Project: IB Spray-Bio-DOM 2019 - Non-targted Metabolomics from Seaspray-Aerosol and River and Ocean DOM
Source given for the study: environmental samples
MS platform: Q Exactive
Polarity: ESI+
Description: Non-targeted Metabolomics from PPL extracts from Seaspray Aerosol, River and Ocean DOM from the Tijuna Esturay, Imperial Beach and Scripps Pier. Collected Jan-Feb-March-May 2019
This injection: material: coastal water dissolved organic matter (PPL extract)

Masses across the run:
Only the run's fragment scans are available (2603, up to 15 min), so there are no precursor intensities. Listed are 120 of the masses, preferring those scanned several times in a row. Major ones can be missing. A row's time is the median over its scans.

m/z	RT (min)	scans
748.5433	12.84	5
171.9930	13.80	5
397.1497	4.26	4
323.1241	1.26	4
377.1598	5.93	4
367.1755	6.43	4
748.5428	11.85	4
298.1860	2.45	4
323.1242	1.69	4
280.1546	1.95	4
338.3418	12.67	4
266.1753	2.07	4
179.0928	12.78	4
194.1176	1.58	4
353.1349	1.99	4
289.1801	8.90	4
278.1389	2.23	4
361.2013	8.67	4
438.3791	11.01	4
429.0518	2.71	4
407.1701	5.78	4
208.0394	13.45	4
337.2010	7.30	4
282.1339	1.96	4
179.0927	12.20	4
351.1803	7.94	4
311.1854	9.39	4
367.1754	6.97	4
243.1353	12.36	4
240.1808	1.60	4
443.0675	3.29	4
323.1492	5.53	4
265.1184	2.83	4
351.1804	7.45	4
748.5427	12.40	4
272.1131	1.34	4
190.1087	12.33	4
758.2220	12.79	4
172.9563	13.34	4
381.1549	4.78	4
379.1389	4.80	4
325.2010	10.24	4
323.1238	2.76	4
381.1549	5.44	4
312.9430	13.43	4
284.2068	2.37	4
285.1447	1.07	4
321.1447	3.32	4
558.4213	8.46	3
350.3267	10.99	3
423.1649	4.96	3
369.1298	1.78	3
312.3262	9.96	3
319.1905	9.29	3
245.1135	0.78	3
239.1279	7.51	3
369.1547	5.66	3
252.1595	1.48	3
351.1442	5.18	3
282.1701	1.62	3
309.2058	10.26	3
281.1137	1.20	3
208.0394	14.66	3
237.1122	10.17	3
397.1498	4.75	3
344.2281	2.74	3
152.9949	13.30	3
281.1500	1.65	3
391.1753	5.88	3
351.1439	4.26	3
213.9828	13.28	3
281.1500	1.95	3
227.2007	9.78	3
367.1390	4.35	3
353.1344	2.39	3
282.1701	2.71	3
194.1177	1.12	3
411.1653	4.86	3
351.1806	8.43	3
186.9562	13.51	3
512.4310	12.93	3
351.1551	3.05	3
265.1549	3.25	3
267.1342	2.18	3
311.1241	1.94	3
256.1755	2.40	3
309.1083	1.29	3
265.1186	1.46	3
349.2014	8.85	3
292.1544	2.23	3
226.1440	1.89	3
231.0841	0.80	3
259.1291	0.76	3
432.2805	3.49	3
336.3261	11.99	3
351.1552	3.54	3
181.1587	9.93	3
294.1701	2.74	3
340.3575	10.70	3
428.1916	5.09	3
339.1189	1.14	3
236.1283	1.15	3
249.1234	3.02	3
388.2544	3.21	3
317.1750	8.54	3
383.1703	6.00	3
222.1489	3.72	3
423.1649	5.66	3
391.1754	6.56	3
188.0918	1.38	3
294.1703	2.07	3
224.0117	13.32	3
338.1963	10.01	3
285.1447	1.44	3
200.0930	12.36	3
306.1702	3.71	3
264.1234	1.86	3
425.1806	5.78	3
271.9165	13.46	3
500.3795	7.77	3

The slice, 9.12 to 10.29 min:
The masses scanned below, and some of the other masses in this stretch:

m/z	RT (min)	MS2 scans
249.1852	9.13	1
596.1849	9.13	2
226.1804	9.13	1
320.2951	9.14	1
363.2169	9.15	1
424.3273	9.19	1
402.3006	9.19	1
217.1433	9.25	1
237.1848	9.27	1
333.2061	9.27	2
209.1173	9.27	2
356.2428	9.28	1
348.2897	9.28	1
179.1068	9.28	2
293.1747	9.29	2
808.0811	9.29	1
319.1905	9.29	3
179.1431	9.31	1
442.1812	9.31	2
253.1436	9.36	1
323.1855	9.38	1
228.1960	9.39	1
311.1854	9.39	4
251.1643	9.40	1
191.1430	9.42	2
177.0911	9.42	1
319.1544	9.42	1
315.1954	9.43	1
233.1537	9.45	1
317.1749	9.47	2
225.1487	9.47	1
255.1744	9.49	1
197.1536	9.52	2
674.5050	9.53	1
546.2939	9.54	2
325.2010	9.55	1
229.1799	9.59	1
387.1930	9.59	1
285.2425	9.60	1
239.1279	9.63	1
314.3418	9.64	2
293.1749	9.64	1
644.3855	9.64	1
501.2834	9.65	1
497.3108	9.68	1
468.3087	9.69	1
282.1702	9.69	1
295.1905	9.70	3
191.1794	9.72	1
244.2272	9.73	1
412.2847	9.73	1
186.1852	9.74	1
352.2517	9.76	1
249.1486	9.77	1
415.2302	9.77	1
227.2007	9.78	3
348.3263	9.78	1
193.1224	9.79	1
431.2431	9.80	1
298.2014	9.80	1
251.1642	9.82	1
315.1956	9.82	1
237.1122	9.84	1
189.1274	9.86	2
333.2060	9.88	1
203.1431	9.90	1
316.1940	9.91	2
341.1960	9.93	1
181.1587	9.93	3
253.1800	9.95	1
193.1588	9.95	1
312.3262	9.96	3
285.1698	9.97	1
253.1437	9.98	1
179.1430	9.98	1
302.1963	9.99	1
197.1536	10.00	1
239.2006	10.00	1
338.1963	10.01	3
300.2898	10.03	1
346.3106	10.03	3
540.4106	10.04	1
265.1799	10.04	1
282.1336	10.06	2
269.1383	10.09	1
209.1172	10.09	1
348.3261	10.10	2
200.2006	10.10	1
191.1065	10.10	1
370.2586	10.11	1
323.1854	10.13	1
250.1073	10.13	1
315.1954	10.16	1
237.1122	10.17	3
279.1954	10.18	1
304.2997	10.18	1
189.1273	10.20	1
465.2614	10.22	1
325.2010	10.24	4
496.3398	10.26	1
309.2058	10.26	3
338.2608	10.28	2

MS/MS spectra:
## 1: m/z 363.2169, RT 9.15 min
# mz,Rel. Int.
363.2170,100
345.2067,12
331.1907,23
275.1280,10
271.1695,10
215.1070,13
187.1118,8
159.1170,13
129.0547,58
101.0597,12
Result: Ion C21H31O5+, likely [M+H]+ of C21H30O5; structure open. Estimated probability 0.84.
Annotated peaks: m/z 363.2170 C21H31O5+ precursor; m/z 345.2067 C21H29O4+ (H2O lost); m/z 331.1907 C20H27O4+ (CH4O lost); m/z 275.1280 C16H19O4+ (C5H12O lost); m/z 271.1695 C18H23O2+ (C3H8O3 lost); m/z 215.1070 C14H15O2+ (C7H16O3 lost); m/z 187.1118 C13H15O+ (C8H16O4 lost); m/z 159.1170 C12H15+; m/z 129.0547 C6H9O3+; m/z 101.0597 C5H9O2+

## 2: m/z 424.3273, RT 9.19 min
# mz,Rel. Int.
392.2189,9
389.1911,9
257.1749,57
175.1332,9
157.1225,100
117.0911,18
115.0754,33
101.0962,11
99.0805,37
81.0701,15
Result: Ion C21H46NO7+, likely [M+NH4]+ of C21H42O7; structure open. Estimated probability 0.94. Likely class: Organooxygen compounds.
Annotated peaks: m/z 175.1332 C9H19O3+; m/z 157.1225 C9H17O2+; m/z 117.0911 C6H13O2+; m/z 115.0754 C6H11O2+; m/z 101.0962 C6H13O+; m/z 99.0805 C6H11O+; m/z 81.0701 C6H9+
Structure candidates for C21H42O7 [M+NH4]+, most likely first: C=CCOCC(C)OCC(C)OCC(C)OCC(C)OCC(C)OCC(C)O: 41%; none of these: 59%

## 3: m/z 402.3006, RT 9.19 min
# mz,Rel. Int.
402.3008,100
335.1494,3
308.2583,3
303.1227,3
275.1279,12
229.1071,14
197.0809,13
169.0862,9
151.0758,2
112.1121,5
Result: Low-mass fragments fit 169.0862 C9H13O3+, 151.0758 C9H11O2+, 112.1121 C7H14N+.

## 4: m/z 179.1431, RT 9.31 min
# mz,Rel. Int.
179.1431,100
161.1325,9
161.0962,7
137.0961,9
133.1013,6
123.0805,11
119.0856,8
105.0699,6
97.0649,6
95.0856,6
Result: Ion formula C12H19O+; adduct and structure open. Estimated probability 1.00.
Annotated peaks: m/z 179.1431 C12H19O+ precursor; m/z 161.1325 C12H17+ (H2O lost); m/z 137.0961 C9H13O+ (C3H6 lost); m/z 133.1013 C10H13+ (C2H6O lost); m/z 123.0805 C8H11O+ (C4H8 lost); m/z 119.0856 C9H11+ (C3H8O lost); m/z 105.0699 C8H9+ (C4H10O lost); m/z 97.0649 C6H9O+ (C6H10 lost); m/z 95.0856 C7H11+ (C5H8O lost)

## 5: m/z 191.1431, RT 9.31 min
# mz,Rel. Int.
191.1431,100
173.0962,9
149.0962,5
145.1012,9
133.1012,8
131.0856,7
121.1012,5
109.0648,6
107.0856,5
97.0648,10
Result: Ion formula C13H19O+; adduct and structure open. Estimated probability 1.00.
Annotated peaks: m/z 191.1431 C13H19O+ precursor; m/z 149.0962 C10H13O+ (C3H6 lost); m/z 145.1012 C11H13+ (C2H6O lost); m/z 133.1012 C10H13+ (C3H6O lost); m/z 131.0856 C10H11+ (C3H8O lost); m/z 121.1012 C9H13+ (C4H6O lost); m/z 109.0648 C7H9O+ (C6H10 lost); m/z 107.0856 C8H11+ (C5H8O lost); m/z 97.0648 C6H9O+ (C7H10 lost)

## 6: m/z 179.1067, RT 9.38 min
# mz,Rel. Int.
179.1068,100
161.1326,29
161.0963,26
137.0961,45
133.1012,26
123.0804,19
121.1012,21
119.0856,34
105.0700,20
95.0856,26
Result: Ion C11H15O2+, likely [M+H]+ of C11H14O2; structure open. Estimated probability 0.80. Likely class: Organooxygen compounds.
Annotated peaks: m/z 179.1068 C11H15O2+ precursor; m/z 161.0963 C11H13O+ (H2O lost); m/z 137.0961 C9H13O+ (C2H2O lost); m/z 133.1012 C10H13+ (CH2O2 lost); m/z 123.0804 C8H11O+ (C3H4O lost); m/z 121.1012 C9H13+ (C2H2O2 lost); m/z 119.0856 C9H11+ (C2H4O2 lost); m/z 105.0700 C8H9+ (C3H6O2 lost); m/z 95.0856 C7H11+ (C4H4O2 lost)
Structure candidates for C11H14O2 [M+H]+, most likely first: 3-acetyl-2,4,4-trimethylcyclohexa-2,5-dien-1-one, CC(=O)C1=C(C)C(=O)C=CC1(C)C: 16%; 2,6-dimethyl-6-(2-oxopropyl)cyclohexa-2,4-dien-1-one, CC(=O)CC1(C)C=CC=C(C)C1=O: 10%; 5-acetyl-4,6,6-trimethylcyclohexa-2,4-dien-1-one, CC(=O)C1=C(C)C=CC(=O)C1(C)C: 7%; none of these: 67%

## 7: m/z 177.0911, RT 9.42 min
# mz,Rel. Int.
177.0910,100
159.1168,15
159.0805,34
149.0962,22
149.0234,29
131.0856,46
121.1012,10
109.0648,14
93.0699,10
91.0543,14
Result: Ion formula C11H13O2+; adduct and structure open. Estimated probability 1.00.
Annotated peaks: m/z 177.0910 C11H13O2+ precursor; m/z 159.0805 C11H11O+ (H2O lost); m/z 149.0962 C10H13O+ (CO lost); m/z 131.0856 C10H11+ (CH2O2 lost); m/z 121.1012 C9H13+ (C2O2 lost); m/z 109.0648 C7H9O+ (C4H4O lost); m/z 93.0699 C7H9+ (C4H4O2 lost); m/z 91.0543 C7H7+ (C4H6O2 lost)

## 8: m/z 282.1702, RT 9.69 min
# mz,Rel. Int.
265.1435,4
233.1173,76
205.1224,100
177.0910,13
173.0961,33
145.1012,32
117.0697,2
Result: Ion formula C15H24NO4+; adduct and structure open. Estimated probability 1.00.
Annotated peaks: m/z 265.1435 C15H21O4+ (NH3 lost); m/z 233.1173 C14H17O3+; m/z 205.1224 C13H17O2+ (C2H7NO2 lost); m/z 177.0910 C11H13O2+ (C4H11NO2 lost); m/z 173.0961 C12H13O+; m/z 145.1012 C11H13+ (C4H11NO4 lost)

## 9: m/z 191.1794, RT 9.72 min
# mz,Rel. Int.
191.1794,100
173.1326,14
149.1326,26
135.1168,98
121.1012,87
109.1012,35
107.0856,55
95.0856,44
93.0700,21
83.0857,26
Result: Ion formula C14H23+; adduct and structure open. Estimated probability 1.00.
Annotated peaks: m/z 191.1794 C14H23+ precursor; m/z 149.1326 C11H17+ (C3H6 lost); m/z 135.1168 C10H15+ (C4H8 lost); m/z 121.1012 C9H13+ (C5H10 lost); m/z 109.1012 C8H13+ (C6H10 lost); m/z 107.0856 C8H11+ (C6H12 lost); m/z 95.0856 C7H11+ (C7H12 lost); m/z 93.0700 C7H9+ (C7H14 lost); m/z 83.0857 C6H11+ (C8H12 lost)

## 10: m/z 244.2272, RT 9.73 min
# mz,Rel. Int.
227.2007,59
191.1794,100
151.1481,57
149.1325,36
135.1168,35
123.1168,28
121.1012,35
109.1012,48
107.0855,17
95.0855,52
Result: Ion formula C14H30NO2+; adduct and structure open. Estimated probability 1.00.
Annotated peaks: m/z 227.2007 C14H27O2+ (NH3 lost); m/z 191.1794 C14H23+ (2 H2O + NH3 lost); m/z 151.1481 C11H19+; m/z 149.1325 C11H17+; m/z 123.1168 C9H15+; m/z 121.1012 C9H13+; m/z 109.1012 C8H13+; m/z 107.0855 C8H11+; m/z 95.0855 C7H11+

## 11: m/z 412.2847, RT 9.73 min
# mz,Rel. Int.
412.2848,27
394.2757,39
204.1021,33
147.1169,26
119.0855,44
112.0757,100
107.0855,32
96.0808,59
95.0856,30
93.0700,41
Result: Ion formula C26H38NO3+; adduct and structure open. Estimated probability 0.99.
Annotated peaks: m/z 412.2848 C26H38NO3+ precursor; m/z 204.1021 C12H14NO2+; m/z 147.1169 C11H15+; m/z 119.0855 C9H11+; m/z 112.0757 C6H10NO+; m/z 107.0855 C8H11+; m/z 96.0808 C6H10N+; m/z 95.0856 C7H11+; m/z 93.0700 C7H9+

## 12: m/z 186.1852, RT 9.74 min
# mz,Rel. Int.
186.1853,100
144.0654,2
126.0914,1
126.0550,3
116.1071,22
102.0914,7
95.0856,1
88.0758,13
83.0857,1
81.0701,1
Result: Ion C11H24NO+, likely [M+H]+ of C11H23NO; structure open. Estimated probability 0.94.
Annotated peaks: m/z 186.1853 C11H24NO+ precursor; m/z 116.1071 C6H14NO+ (C5H10 lost); m/z 102.0914 C5H12NO+ (C6H12 lost); m/z 95.0856 C7H11+; m/z 88.0758 C4H10NO+ (C7H14 lost); m/z 83.0857 C6H11+ (C5H13NO lost); m/z 81.0701 C6H9+
Structure candidates for C11H23NO [M+H]+, most likely first: undecanamide, CCCCCCCCCCC(N)=O: 49%; none of these: 51%

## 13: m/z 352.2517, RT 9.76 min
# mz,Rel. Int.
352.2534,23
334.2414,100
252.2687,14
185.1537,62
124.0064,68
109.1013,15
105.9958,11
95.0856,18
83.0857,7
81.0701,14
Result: Ion C17H38NO4S+, likely [M+H]+ of C17H37NO4S; structure open. Estimated probability 0.95. Likely class: Organic sulfonic acids and derivatives.
Annotated peaks: m/z 352.2534 C17H38NO4S+ precursor; m/z 334.2414 C17H36NO3S+ (H2O lost); m/z 252.2687 C17H34N+; m/z 185.1537 C11H21O2+; m/z 124.0064 C2H6NO3S+; m/z 109.1013 C8H13+; m/z 105.9958 C2H4NO2S+; m/z 95.0856 C7H11+; m/z 83.0857 C6H11+; m/z 81.0701 C6H9+

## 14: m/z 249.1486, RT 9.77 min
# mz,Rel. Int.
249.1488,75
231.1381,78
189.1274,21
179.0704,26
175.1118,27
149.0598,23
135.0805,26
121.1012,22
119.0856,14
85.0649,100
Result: Ion C15H21O3+, likely [M+H]+ of C15H20O3; structure open. Estimated probability 0.89.
Annotated peaks: m/z 249.1488 C15H21O3+ precursor; m/z 231.1381 C15H19O2+ (H2O lost); m/z 189.1274 C13H17O+ (C2H4O2 lost); m/z 179.0704 C10H11O3+ (C5H10 lost); m/z 175.1118 C12H15O+ (C3H6O2 lost); m/z 149.0598 C9H9O2+ (C6H12O lost); m/z 135.0805 C9H11O+ (C6H10O2 lost); m/z 121.1012 C9H13+ (C6H8O3 lost); m/z 119.0856 C9H11+ (C6H10O3 lost); m/z 85.0649 C5H9O+ (C10H12O2 lost)

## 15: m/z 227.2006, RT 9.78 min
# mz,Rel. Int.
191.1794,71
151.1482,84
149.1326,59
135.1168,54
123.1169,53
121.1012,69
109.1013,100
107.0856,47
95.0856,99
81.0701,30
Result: Ion formula C14H27O2+; adduct and structure open. Estimated probability 1.00.
Annotated peaks: m/z 191.1794 C14H23+ (2 H2O lost); m/z 151.1482 C11H19+ (C3H8O2 lost); m/z 149.1326 C11H17+; m/z 123.1169 C9H15+ (C5H12O2 lost); m/z 121.1012 C9H13+; m/z 109.1013 C8H13+ (C6H14O2 lost); m/z 107.0856 C8H11+; m/z 95.0856 C7H11+ (C7H16O2 lost); m/z 81.0701 C6H9+ (C8H18O2 lost)

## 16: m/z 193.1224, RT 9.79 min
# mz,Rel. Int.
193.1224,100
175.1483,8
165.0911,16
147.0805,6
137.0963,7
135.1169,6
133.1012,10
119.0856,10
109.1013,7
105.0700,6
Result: Ion formula C12H17O2+; adduct and structure open. Estimated probability 1.00.
Annotated peaks: m/z 193.1224 C12H17O2+ precursor; m/z 165.0911 C10H13O2+ (C2H4 lost); m/z 147.0805 C10H11O+ (C2H6O lost); m/z 137.0963 C9H13O+ (C3H4O lost); m/z 135.1169 C10H15+ (C2H2O2 lost); m/z 133.1012 C10H13+ (C2H4O2 lost); m/z 119.0856 C9H11+ (C3H6O2 lost); m/z 109.1013 C8H13+ (C4H4O2 lost); m/z 105.0700 C8H9+ (C4H8O2 lost)

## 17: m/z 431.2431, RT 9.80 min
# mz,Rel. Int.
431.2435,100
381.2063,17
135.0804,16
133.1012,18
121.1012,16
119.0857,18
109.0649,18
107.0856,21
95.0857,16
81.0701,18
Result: Ion C25H35O6+, likely [M+H]+ of C25H34O6; structure open. Estimated probability 0.71.
Annotated peaks: m/z 431.2435 C25H35O6+ precursor; m/z 381.2063 C24H29O4+; m/z 135.0804 C9H11O+; m/z 133.1012 C10H13+; m/z 121.1012 C9H13+; m/z 119.0857 C9H11+; m/z 109.0649 C7H9O+; m/z 107.0856 C8H11+; m/z 95.0857 C7H11+; m/z 81.0701 C6H9+
Structure candidates, most likely first: COC1(C)OC2C(C)=CCC3C(C(C)C)=CC(=O)OC3(C)CCC(C)=C3OC(=O)C1C32 as [M+H]+: 37%; COC1=C(C(C)C)CCC=C(C)C2OC(C)(O)C3C(=O)OC(=C(C)CCC(C)OC1=O)C23 as [M+H-H2O]+: 8%; none of these: 55%

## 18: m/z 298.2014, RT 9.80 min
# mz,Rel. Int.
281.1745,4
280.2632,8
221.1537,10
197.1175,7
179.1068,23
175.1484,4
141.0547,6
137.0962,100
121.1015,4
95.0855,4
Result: Ion formula C16H28NO4+; adduct and structure open. Estimated probability 1.00.
Annotated peaks: m/z 281.1745 C16H25O4+ (NH3 lost); m/z 221.1537 C14H21O2+ (C2H7NO2 lost); m/z 197.1175 C11H17O3+ (C5H11NO lost); m/z 179.1068 C11H15O2+ (C5H13NO2 lost); m/z 141.0547 C7H9O3+ (C9H19NO lost); m/z 137.0962 C9H13O+ (C7H15NO3 lost); m/z 121.1015 C9H13+ (C7H15NO4 lost)

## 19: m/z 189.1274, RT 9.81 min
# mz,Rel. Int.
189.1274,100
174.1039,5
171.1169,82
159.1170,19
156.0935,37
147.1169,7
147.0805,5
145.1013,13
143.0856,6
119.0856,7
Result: Ion formula C13H17O+; adduct and structure open. Estimated probability 1.00.
Annotated peaks: m/z 189.1274 C13H17O+ precursor; m/z 171.1169 C13H15+ (H2O lost); m/z 159.1170 C12H15+ (CH2O lost); m/z 156.0935 C12H12+•; m/z 147.1169 C11H15+ (C2H2O lost); m/z 147.0805 C10H11O+ (C3H6 lost); m/z 145.1013 C11H13+ (C2H4O lost); m/z 143.0856 C11H11+ (C2H6O lost); m/z 119.0856 C9H11+ (C4H6O lost)

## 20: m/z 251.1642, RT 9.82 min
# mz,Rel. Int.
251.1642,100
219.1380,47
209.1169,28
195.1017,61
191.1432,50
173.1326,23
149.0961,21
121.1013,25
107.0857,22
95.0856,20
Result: Ion C15H23O3+, likely [M+H]+ of C15H22O3; structure open. Estimated probability 0.93.
Annotated peaks: m/z 251.1642 C15H23O3+ precursor; m/z 219.1380 C14H19O2+ (CH4O lost); m/z 209.1169 C12H17O3+ (C3H6 lost); m/z 195.1017 C11H15O3+ (C4H8 lost); m/z 191.1432 C13H19O+ (C2H4O2 lost); m/z 173.1326 C13H17+ (C2H6O3 lost); m/z 149.0961 C10H13O+ (C5H10O2 lost); m/z 121.1013 C9H13+ (C6H10O3 lost); m/z 107.0857 C8H11+ (C7H12O3 lost); m/z 95.0856 C7H11+ (C8H12O3 lost)

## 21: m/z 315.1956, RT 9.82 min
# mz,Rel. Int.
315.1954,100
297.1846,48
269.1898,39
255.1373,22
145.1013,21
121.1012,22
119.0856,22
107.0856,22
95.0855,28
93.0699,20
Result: Ion formula C20H27O3+; adduct and structure open. Estimated probability 1.00.
Annotated peaks: m/z 315.1954 C20H27O3+ precursor; m/z 297.1846 C20H25O2+ (H2O lost); m/z 269.1898 C19H25O+ (CH2O2 lost); m/z 255.1373 C17H19O2+ (C3H8O lost); m/z 145.1013 C11H13+ (C9H14O3 lost); m/z 121.1012 C9H13+ (C11H14O3 lost); m/z 119.0856 C9H11+ (C11H16O3 lost); m/z 107.0856 C8H11+; m/z 95.0855 C7H11+; m/z 93.0699 C7H9+

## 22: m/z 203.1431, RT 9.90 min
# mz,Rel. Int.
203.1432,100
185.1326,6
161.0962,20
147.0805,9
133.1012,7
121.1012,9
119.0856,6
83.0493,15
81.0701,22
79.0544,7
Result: Ion formula C14H19O+; adduct and structure open. Estimated probability 1.00.
Annotated peaks: m/z 203.1432 C14H19O+ precursor; m/z 185.1326 C14H17+ (H2O lost); m/z 161.0962 C11H13O+ (C3H6 lost); m/z 147.0805 C10H11O+ (C4H8 lost); m/z 133.1012 C10H13+ (C4H6O lost); m/z 121.1012 C9H13+ (C5H6O lost); m/z 119.0856 C9H11+ (C5H8O lost); m/z 83.0493 C5H7O+ (C9H12 lost); m/z 81.0701 C6H9+ (C8H10O lost); m/z 79.0544 C6H7+ (C8H12O lost)

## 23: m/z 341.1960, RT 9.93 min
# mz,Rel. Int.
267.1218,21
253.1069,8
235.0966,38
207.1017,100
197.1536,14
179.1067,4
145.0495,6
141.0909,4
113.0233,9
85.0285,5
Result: Ion C18H29O6+, likely [M+H]+ of C18H28O6; structure open. Estimated probability 0.90.
Annotated peaks: m/z 253.1069 C13H17O5+ (C5H12O lost); m/z 207.1017 C12H15O3+ (C6H14O3 lost); m/z 197.1536 C12H21O2+ (C6H8O4 lost); m/z 145.0495 C6H9O4+ (C12H20O2 lost); m/z 141.0909 C8H13O2+; m/z 113.0233 C5H5O3+; m/z 85.0285 C4H5O2+

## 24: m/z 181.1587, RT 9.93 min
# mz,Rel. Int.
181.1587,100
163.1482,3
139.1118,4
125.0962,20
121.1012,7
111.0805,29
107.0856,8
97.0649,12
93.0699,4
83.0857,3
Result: Ion formula C12H21O+; adduct and structure open. Estimated probability 1.00.
Annotated peaks: m/z 181.1587 C12H21O+ precursor; m/z 163.1482 C12H19+ (H2O lost); m/z 139.1118 C9H15O+ (C3H6 lost); m/z 125.0962 C8H13O+ (C4H8 lost); m/z 121.1012 C9H13+ (C3H8O lost); m/z 111.0805 C7H11O+ (C5H10 lost); m/z 107.0856 C8H11+ (C4H10O lost); m/z 97.0649 C6H9O+ (C6H12 lost); m/z 93.0699 C7H9+ (C5H12O lost); m/z 83.0857 C6H11+ (C6H10O lost)

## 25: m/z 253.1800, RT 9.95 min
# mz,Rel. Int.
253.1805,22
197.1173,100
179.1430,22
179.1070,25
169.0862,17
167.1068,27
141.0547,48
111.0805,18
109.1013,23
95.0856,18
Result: Ion C15H25O3+, likely [M+H]+ of C15H24O3; structure open. Estimated probability 0.93.
Annotated peaks: m/z 253.1805 C15H25O3+ precursor; m/z 197.1173 C11H17O3+ (C4H8 lost); m/z 179.1430 C12H19O+ (C3H6O2 lost); m/z 179.1070 C11H15O2+ (C4H10O lost); m/z 169.0862 C9H13O3+ (C6H12 lost); m/z 167.1068 C10H15O2+ (C5H10O lost); m/z 141.0547 C7H9O3+ (C8H16 lost); m/z 111.0805 C7H11O+ (C8H14O2 lost); m/z 109.1013 C8H13+ (C7H12O3 lost); m/z 95.0856 C7H11+ (C8H14O3 lost)

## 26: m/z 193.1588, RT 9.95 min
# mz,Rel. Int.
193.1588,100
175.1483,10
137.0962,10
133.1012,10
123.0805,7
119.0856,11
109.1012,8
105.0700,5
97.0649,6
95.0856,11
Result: Ion formula C13H21O+; adduct and structure open. Estimated probability 1.00.
Annotated peaks: m/z 193.1588 C13H21O+ precursor; m/z 175.1483 C13H19+ (H2O lost); m/z 137.0962 C9H13O+ (C4H8 lost); m/z 133.1012 C10H13+ (C3H8O lost); m/z 123.0805 C8H11O+ (C5H10 lost); m/z 119.0856 C9H11+ (C4H10O lost); m/z 109.1012 C8H13+ (C5H8O lost); m/z 105.0700 C8H9+ (C5H12O lost); m/z 97.0649 C6H9O+ (C7H12 lost); m/z 95.0856 C7H11+ (C6H10O lost)

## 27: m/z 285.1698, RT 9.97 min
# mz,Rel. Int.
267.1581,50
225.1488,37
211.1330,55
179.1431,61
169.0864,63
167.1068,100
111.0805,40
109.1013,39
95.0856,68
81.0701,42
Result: Ion formula C15H25O5+; adduct and structure open. Estimated probability 0.99.
Annotated peaks: m/z 225.1488 C13H21O3+ (C2H4O2 lost); m/z 211.1330 C12H19O3+ (C3H6O2 lost); m/z 179.1431 C12H19O+ (C3H6O4 lost); m/z 169.0864 C9H13O3+ (C6H12O2 lost); m/z 167.1068 C10H15O2+ (C5H10O3 lost); m/z 111.0805 C7H11O+ (C8H14O4 lost); m/z 109.1013 C8H13+ (C7H12O5 lost); m/z 95.0856 C7H11+ (C8H14O5 lost); m/z 81.0701 C6H9+

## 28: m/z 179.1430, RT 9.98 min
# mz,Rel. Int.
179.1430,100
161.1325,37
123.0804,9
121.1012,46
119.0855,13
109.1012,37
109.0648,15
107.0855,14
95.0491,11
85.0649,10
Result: Ion formula C12H19O+; adduct and structure open. Estimated probability 1.00.
Annotated peaks: m/z 179.1430 C12H19O+ precursor; m/z 161.1325 C12H17+ (H2O lost); m/z 123.0804 C8H11O+ (C4H8 lost); m/z 121.1012 C9H13+ (C3H6O lost); m/z 119.0855 C9H11+ (C3H8O lost); m/z 109.1012 C8H13+ (C4H6O lost); m/z 109.0648 C7H9O+ (C5H10 lost); m/z 107.0855 C8H11+ (C4H8O lost); m/z 95.0491 C6H7O+ (C6H12 lost); m/z 85.0649 C5H9O+ (C7H10 lost)

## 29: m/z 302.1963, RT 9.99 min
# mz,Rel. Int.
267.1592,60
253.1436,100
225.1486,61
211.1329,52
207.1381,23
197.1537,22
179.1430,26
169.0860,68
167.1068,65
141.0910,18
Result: Ion formula C15H28NO5+; adduct and structure open. Estimated probability 1.00.
Annotated peaks: m/z 267.1592 C15H23O4+ (H2O + NH3 lost); m/z 253.1436 C14H21O4+; m/z 225.1486 C13H21O3+ (C2H7NO2 lost); m/z 211.1329 C12H19O3+ (C3H9NO2 lost); m/z 207.1381 C13H19O2+; m/z 197.1537 C12H21O2+ (C3H7NO3 lost); m/z 179.1430 C12H19O+ (C3H9NO4 lost); m/z 169.0860 C9H13O3+ (C6H15NO2 lost); m/z 167.1068 C10H15O2+ (C5H13NO3 lost); m/z 141.0910 C8H13O2+ (C7H15NO3 lost)

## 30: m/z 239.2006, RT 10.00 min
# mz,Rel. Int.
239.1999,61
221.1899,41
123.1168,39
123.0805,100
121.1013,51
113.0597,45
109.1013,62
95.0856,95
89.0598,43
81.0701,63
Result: Ion formula C15H27O2+; adduct and structure open. Estimated probability 1.00.
Annotated peaks: m/z 239.1999 C15H27O2+ precursor; m/z 221.1899 C15H25O+ (H2O lost); m/z 123.1168 C9H15+ (C6H12O2 lost); m/z 123.0805 C8H11O+ (C7H16O lost); m/z 121.1013 C9H13+ (C6H14O2 lost); m/z 113.0597 C6H9O2+ (C9H18 lost); m/z 109.1013 C8H13+ (C7H14O2 lost); m/z 95.0856 C7H11+ (C8H16O2 lost); m/z 81.0701 C6H9+ (C9H18O2 lost)

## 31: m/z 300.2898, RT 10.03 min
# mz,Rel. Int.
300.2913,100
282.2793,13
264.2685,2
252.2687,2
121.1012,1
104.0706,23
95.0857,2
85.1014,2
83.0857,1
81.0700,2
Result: Ion C18H38NO2+, likely [M+H]+ of C18H37NO2; structure open. Estimated probability 0.75.
Annotated peaks: m/z 300.2913 C18H38NO2+ precursor; m/z 282.2793 C18H36NO+ (H2O lost); m/z 264.2685 C18H34N+ (2 H2O lost); m/z 252.2687 C17H34N+ (CH4O2 lost); m/z 121.1012 C9H13+; m/z 104.0706 C4H10NO2+ (C14H28 lost); m/z 95.0857 C7H11+; m/z 85.1014 C6H13+; m/z 83.0857 C6H11+; m/z 81.0700 C6H9+

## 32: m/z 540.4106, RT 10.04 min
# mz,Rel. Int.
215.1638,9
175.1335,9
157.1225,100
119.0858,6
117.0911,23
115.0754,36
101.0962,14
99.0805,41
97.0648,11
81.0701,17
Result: Ion C27H58NO9+, likely [M+NH4]+ of C27H54O9; structure open. Estimated probability 0.93. Likely class: Organooxygen compounds.
Annotated peaks: m/z 215.1638 C12H23O3+; m/z 175.1335 C9H19O3+; m/z 157.1225 C9H17O2+; m/z 119.0858 C9H11+; m/z 117.0911 C6H13O2+; m/z 115.0754 C6H11O2+; m/z 101.0962 C6H13O+; m/z 99.0805 C6H11O+; m/z 97.0648 C6H9O+; m/z 81.0701 C6H9+
Structure candidates for C27H54O9 [M+NH4]+, most likely first: C=CCOCC(C)OCC(C)OCC(C)OCC(C)OCC(C)OCC(C)OCC(C)OCC(C)O (in silico): 20%; none of these: 80%

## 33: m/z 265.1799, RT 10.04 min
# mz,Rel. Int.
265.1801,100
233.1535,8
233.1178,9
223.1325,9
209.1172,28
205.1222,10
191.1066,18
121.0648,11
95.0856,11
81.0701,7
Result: Ion formula C16H25O3+; adduct and structure open. Estimated probability 0.98.
Annotated peaks: m/z 265.1801 C16H25O3+ precursor; m/z 233.1535 C15H21O2+ (CH4O lost); m/z 223.1325 C13H19O3+ (C3H6 lost); m/z 209.1172 C12H17O3+ (C4H8 lost); m/z 205.1222 C13H17O2+ (C3H8O lost); m/z 191.1066 C12H15O2+ (C4H10O lost); m/z 121.0648 C8H9O+ (C8H16O2 lost); m/z 95.0856 C7H11+ (C9H14O3 lost); m/z 81.0701 C6H9+ (C10H16O3 lost)

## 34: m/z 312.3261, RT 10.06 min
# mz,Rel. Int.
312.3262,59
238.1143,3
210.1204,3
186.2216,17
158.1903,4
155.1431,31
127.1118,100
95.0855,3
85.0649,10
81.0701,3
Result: Ion formula C20H42NO+; adduct and structure open. Possibly formed in the source. Estimated probability 0.99.
Annotated peaks: m/z 312.3262 C20H42NO+ precursor; m/z 186.2216 C12H28N+ (C8H14O lost); m/z 158.1903 C10H24N+ (C10H18O lost); m/z 155.1431 C10H19O+ (C10H23N lost); m/z 127.1118 C8H15O+ (C12H27N lost); m/z 85.0649 C5H9O+

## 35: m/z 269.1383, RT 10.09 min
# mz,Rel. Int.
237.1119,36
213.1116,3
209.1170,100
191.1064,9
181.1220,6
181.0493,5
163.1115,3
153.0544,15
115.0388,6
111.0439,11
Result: Ion formula C14H21O5+; adduct and structure open. Estimated probability 1.00.
Annotated peaks: m/z 237.1119 C13H17O4+ (CH4O lost); m/z 209.1170 C12H17O3+ (C2H4O2 lost); m/z 191.1064 C12H15O2+ (C2H6O3 lost); m/z 181.1220 C11H17O2+ (C3H4O3 lost); m/z 181.0493 C9H9O4+ (C5H12O lost); m/z 153.0544 C8H9O3+ (C6H12O2 lost); m/z 115.0388 C5H7O3+ (C9H14O2 lost); m/z 111.0439 C6H7O2+ (C8H14O3 lost)

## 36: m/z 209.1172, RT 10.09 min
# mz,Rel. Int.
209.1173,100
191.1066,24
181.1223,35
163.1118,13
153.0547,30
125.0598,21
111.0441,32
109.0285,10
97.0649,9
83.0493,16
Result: Ion formula C12H17O3+; adduct and structure open. Estimated probability 1.00.
Annotated peaks: m/z 209.1173 C12H17O3+ precursor; m/z 191.1066 C12H15O2+ (H2O lost); m/z 181.1223 C11H17O2+ (CO lost); m/z 163.1118 C11H15O+ (CH2O2 lost); m/z 153.0547 C8H9O3+ (C4H8 lost); m/z 125.0598 C7H9O2+ (C5H8O lost); m/z 111.0441 C6H7O2+ (C6H10O lost); m/z 109.0285 C6H5O2+ (C6H12O lost); m/z 97.0649 C6H9O+ (C6H8O2 lost); m/z 83.0493 C5H7O+ (C7H10O2 lost)

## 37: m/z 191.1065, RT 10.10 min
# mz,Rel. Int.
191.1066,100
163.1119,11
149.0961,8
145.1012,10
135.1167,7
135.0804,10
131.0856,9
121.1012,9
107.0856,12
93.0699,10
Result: Ion formula C12H15O2+; adduct and structure open. Estimated probability 1.00.
Annotated peaks: m/z 191.1066 C12H15O2+ precursor; m/z 163.1119 C11H15O+ (CO lost); m/z 149.0961 C10H13O+ (C2H2O lost); m/z 145.1012 C11H13+ (CH2O2 lost); m/z 135.1167 C10H15+ (C2O2 lost); m/z 135.0804 C9H11O+ (C3H4O lost); m/z 131.0856 C10H11+ (C2H4O2 lost); m/z 121.1012 C9H13+ (C3H2O2 lost); m/z 107.0856 C8H11+ (C4H4O2 lost); m/z 93.0699 C7H9+ (C5H6O2 lost)

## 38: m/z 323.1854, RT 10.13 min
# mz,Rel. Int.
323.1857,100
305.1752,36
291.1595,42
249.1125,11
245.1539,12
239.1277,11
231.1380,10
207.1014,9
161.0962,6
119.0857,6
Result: Ion formula C18H27O5+; adduct and structure open. Estimated probability 1.00.
Annotated peaks: m/z 323.1857 C18H27O5+ precursor; m/z 305.1752 C18H25O4+ (H2O lost); m/z 291.1595 C17H23O4+ (CH4O lost); m/z 249.1125 C14H17O4+ (C4H10O lost); m/z 245.1539 C16H21O2+ (C2H6O3 lost); m/z 239.1277 C13H19O4+ (C5H8O lost); m/z 231.1380 C15H19O2+ (C3H8O3 lost); m/z 207.1014 C12H15O3+ (C6H12O2 lost); m/z 161.0962 C11H13O+ (C7H14O4 lost); m/z 119.0857 C9H11+

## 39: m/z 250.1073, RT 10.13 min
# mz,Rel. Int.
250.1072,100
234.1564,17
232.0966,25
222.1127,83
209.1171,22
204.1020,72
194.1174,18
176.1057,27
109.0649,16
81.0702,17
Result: Ion formula C13H16NO4+; adduct and structure open. Estimated probability 0.94.
Annotated peaks: m/z 250.1072 C13H16NO4+ precursor; m/z 232.0966 C13H14NO3+ (H2O lost); m/z 222.1127 C12H16NO3+ (CO lost); m/z 204.1020 C12H14NO2+ (CH2O2 lost); m/z 194.1174 C11H16NO2+ (C2O2 lost); m/z 109.0649 C7H9O+ (C6H7NO3 lost); m/z 81.0702 C6H9+ (C7H7NO4 lost)

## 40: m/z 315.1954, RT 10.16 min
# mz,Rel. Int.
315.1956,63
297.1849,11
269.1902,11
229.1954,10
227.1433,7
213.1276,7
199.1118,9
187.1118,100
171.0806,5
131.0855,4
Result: [M+H]+ of C20H26O3. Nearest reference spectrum 1,4a-dimethyl-9-oxo-7-propan-2-yl-3,4,10,10a-tetrahydro-2H-phenanthrene-1-carboxylic acid, CC(C)c1ccc2c(c1)C(=O)CC1C(C)(C(=O)O)CCCC21C; the fit is partial, so an isomer is as likely. Compound class: Lipids and lipid-like molecules / Prenol lipids.
Annotated peaks: m/z 315.1956 C20H27O3+ precursor; m/z 269.1902 C19H25O+ (CH2O2 lost); m/z 227.1433 C16H19O+ (C4H8O2 lost); m/z 213.1276 C15H17O+ (C5H10O2 lost); m/z 199.1118 C14H15O+ (C6H12O2 lost); m/z 187.1118 C13H15O+ (C7H12O2 lost); m/z 171.0806 C12H11O+ (C8H16O2 lost); m/z 131.0855 C10H11+ (C10H16O3 lost)

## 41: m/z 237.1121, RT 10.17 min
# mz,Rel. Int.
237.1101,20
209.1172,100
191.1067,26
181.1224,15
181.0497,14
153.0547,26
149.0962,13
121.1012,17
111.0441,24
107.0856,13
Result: Ion formula C13H17O4+; adduct and structure open. Estimated probability 0.99.
Annotated peaks: m/z 237.1101 C13H17O4+ precursor; m/z 209.1172 C12H17O3+ (CO lost); m/z 191.1067 C12H15O2+ (CH2O2 lost); m/z 181.1224 C11H17O2+ (C2O2 lost); m/z 181.0497 C9H9O4+ (C4H8 lost); m/z 153.0547 C8H9O3+ (C5H8O lost); m/z 149.0962 C10H13O+ (C3H4O3 lost); m/z 121.1012 C9H13+ (C4H4O4 lost); m/z 111.0441 C6H7O2+ (C7H10O2 lost); m/z 107.0856 C8H11+ (C5H6O4 lost)

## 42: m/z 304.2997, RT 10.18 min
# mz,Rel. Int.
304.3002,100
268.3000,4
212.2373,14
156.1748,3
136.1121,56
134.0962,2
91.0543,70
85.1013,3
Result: Ion formula C21H38N+; adduct and structure open. Estimated probability 1.00. Likely class: Benzene and substituted derivatives.
Annotated peaks: m/z 304.3002 C21H38N+ precursor; m/z 212.2373 C14H30N+ (C7H8 lost); m/z 156.1748 C10H22N+ (C11H16 lost); m/z 136.1121 C9H14N+ (C12H24 lost); m/z 91.0543 C7H7+; m/z 85.1013 C6H13+

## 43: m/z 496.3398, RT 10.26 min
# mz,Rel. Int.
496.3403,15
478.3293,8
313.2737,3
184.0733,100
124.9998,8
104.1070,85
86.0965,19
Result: lysophosphatidylcholine; LPC 16:0; C24H50NO7P; [M+H]+.
Annotated peaks: m/z 496.3403 C24H51NO7P+ precursor; m/z 478.3293 C24H49NO6P+ (H2O lost); m/z 184.0733 C5H15NO4P+; m/z 124.9998 C2H6O4P+; m/z 104.1070 C5H14NO+; m/z 86.0965 C5H12N+

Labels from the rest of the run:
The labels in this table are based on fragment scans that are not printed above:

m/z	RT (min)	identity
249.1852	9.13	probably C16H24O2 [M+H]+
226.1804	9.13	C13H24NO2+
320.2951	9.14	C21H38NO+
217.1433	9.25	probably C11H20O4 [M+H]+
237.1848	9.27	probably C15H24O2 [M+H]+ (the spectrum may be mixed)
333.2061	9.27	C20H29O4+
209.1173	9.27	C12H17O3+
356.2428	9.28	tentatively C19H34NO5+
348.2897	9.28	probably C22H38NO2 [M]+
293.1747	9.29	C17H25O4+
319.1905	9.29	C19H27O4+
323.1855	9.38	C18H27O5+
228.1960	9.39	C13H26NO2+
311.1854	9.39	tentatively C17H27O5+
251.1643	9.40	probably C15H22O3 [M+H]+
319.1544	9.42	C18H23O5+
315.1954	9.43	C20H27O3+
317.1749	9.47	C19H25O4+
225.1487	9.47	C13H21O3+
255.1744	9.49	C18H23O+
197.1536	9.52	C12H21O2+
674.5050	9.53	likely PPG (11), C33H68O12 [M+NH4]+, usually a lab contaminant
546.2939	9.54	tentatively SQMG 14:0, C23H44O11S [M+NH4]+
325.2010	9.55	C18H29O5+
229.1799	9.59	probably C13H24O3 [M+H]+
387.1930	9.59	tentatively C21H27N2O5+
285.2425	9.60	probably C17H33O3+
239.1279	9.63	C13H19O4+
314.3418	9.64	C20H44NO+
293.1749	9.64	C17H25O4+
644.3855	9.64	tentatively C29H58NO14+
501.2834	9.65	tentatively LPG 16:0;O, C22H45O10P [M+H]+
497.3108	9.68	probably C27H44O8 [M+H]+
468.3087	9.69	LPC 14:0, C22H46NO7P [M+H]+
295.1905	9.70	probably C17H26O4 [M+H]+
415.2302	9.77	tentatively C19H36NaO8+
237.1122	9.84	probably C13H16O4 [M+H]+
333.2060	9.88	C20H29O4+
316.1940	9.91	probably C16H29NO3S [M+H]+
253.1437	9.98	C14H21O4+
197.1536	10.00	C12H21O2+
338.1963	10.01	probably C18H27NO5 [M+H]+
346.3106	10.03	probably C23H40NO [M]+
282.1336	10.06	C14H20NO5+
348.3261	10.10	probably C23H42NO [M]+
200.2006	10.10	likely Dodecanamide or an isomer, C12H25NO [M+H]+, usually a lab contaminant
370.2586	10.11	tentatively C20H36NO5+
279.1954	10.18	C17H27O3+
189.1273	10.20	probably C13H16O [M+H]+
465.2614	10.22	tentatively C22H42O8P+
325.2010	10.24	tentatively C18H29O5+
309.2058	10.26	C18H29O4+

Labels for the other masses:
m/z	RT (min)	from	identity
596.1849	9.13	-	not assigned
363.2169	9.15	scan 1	probably C21H30O5 [M+H]+
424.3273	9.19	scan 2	probably C21H42O7 [M+NH4]+
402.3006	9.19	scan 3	not assigned
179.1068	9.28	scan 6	probably C11H14O2 [M+H]+
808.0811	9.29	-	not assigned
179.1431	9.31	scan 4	C12H19O+
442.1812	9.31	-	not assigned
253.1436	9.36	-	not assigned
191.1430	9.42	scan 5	C13H19O+
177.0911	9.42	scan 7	C11H13O2+
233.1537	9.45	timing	probably [M+H-H2O]+ of the molecule that gives 251.1643 (C15H22O3)
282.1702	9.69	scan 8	C15H24NO4+
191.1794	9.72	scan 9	C14H23+
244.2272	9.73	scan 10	C14H30NO2+
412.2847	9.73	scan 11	C26H38NO3+
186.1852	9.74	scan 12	probably C11H23NO [M+H]+
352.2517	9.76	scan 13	probably C17H37NO4S [M+H]+
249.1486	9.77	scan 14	probably C15H20O3 [M+H]+
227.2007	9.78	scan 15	C14H27O2+
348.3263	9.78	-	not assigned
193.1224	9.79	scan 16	C12H17O2+
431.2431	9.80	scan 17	probably C25H34O6 [M+H]+
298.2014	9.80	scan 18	C16H28NO4+
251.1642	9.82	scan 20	probably C15H22O3 [M+H]+
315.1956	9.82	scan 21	C20H27O3+
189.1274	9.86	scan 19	C13H17O+
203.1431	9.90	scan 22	C14H19O+
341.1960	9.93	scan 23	probably C18H28O6 [M+H]+
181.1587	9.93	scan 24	C12H21O+
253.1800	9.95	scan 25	probably C15H24O3 [M+H]+
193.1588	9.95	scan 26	C13H21O+
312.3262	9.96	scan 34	C20H42NO+
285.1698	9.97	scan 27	C15H25O5+
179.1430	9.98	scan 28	C12H19O+
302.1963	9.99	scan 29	C15H28NO5+
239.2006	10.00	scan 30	C15H27O2+
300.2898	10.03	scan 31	probably C18H37NO2 [M+H]+
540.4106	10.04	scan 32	probably C27H54O9 [M+NH4]+
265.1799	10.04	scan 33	C16H25O3+
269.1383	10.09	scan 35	C14H21O5+
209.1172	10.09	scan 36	C12H17O3+
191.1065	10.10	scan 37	C12H15O2+
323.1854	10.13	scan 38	C18H27O5+
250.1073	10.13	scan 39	C13H16NO4+
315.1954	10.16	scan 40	tentatively 1,4a-dimethyl-9-oxo-7-propan-2-yl-3,4,10,10a-tetrahydro-2H-phenanthrene-1-carboxylic acid or an isomer, C20H26O3 [M+H]+
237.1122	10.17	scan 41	C13H17O4+
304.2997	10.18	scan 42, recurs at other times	C21H38N+ (perhaps background, or a peak's tail)
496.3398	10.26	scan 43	LPC 16:0, C24H50NO7P [M+H]+
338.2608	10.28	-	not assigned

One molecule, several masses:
- At 9.40 min, 2 masses probably come from one molecule, C15H22O3: 251.1643 [M+H]+ and 233.1537 [M+H-H2O]+.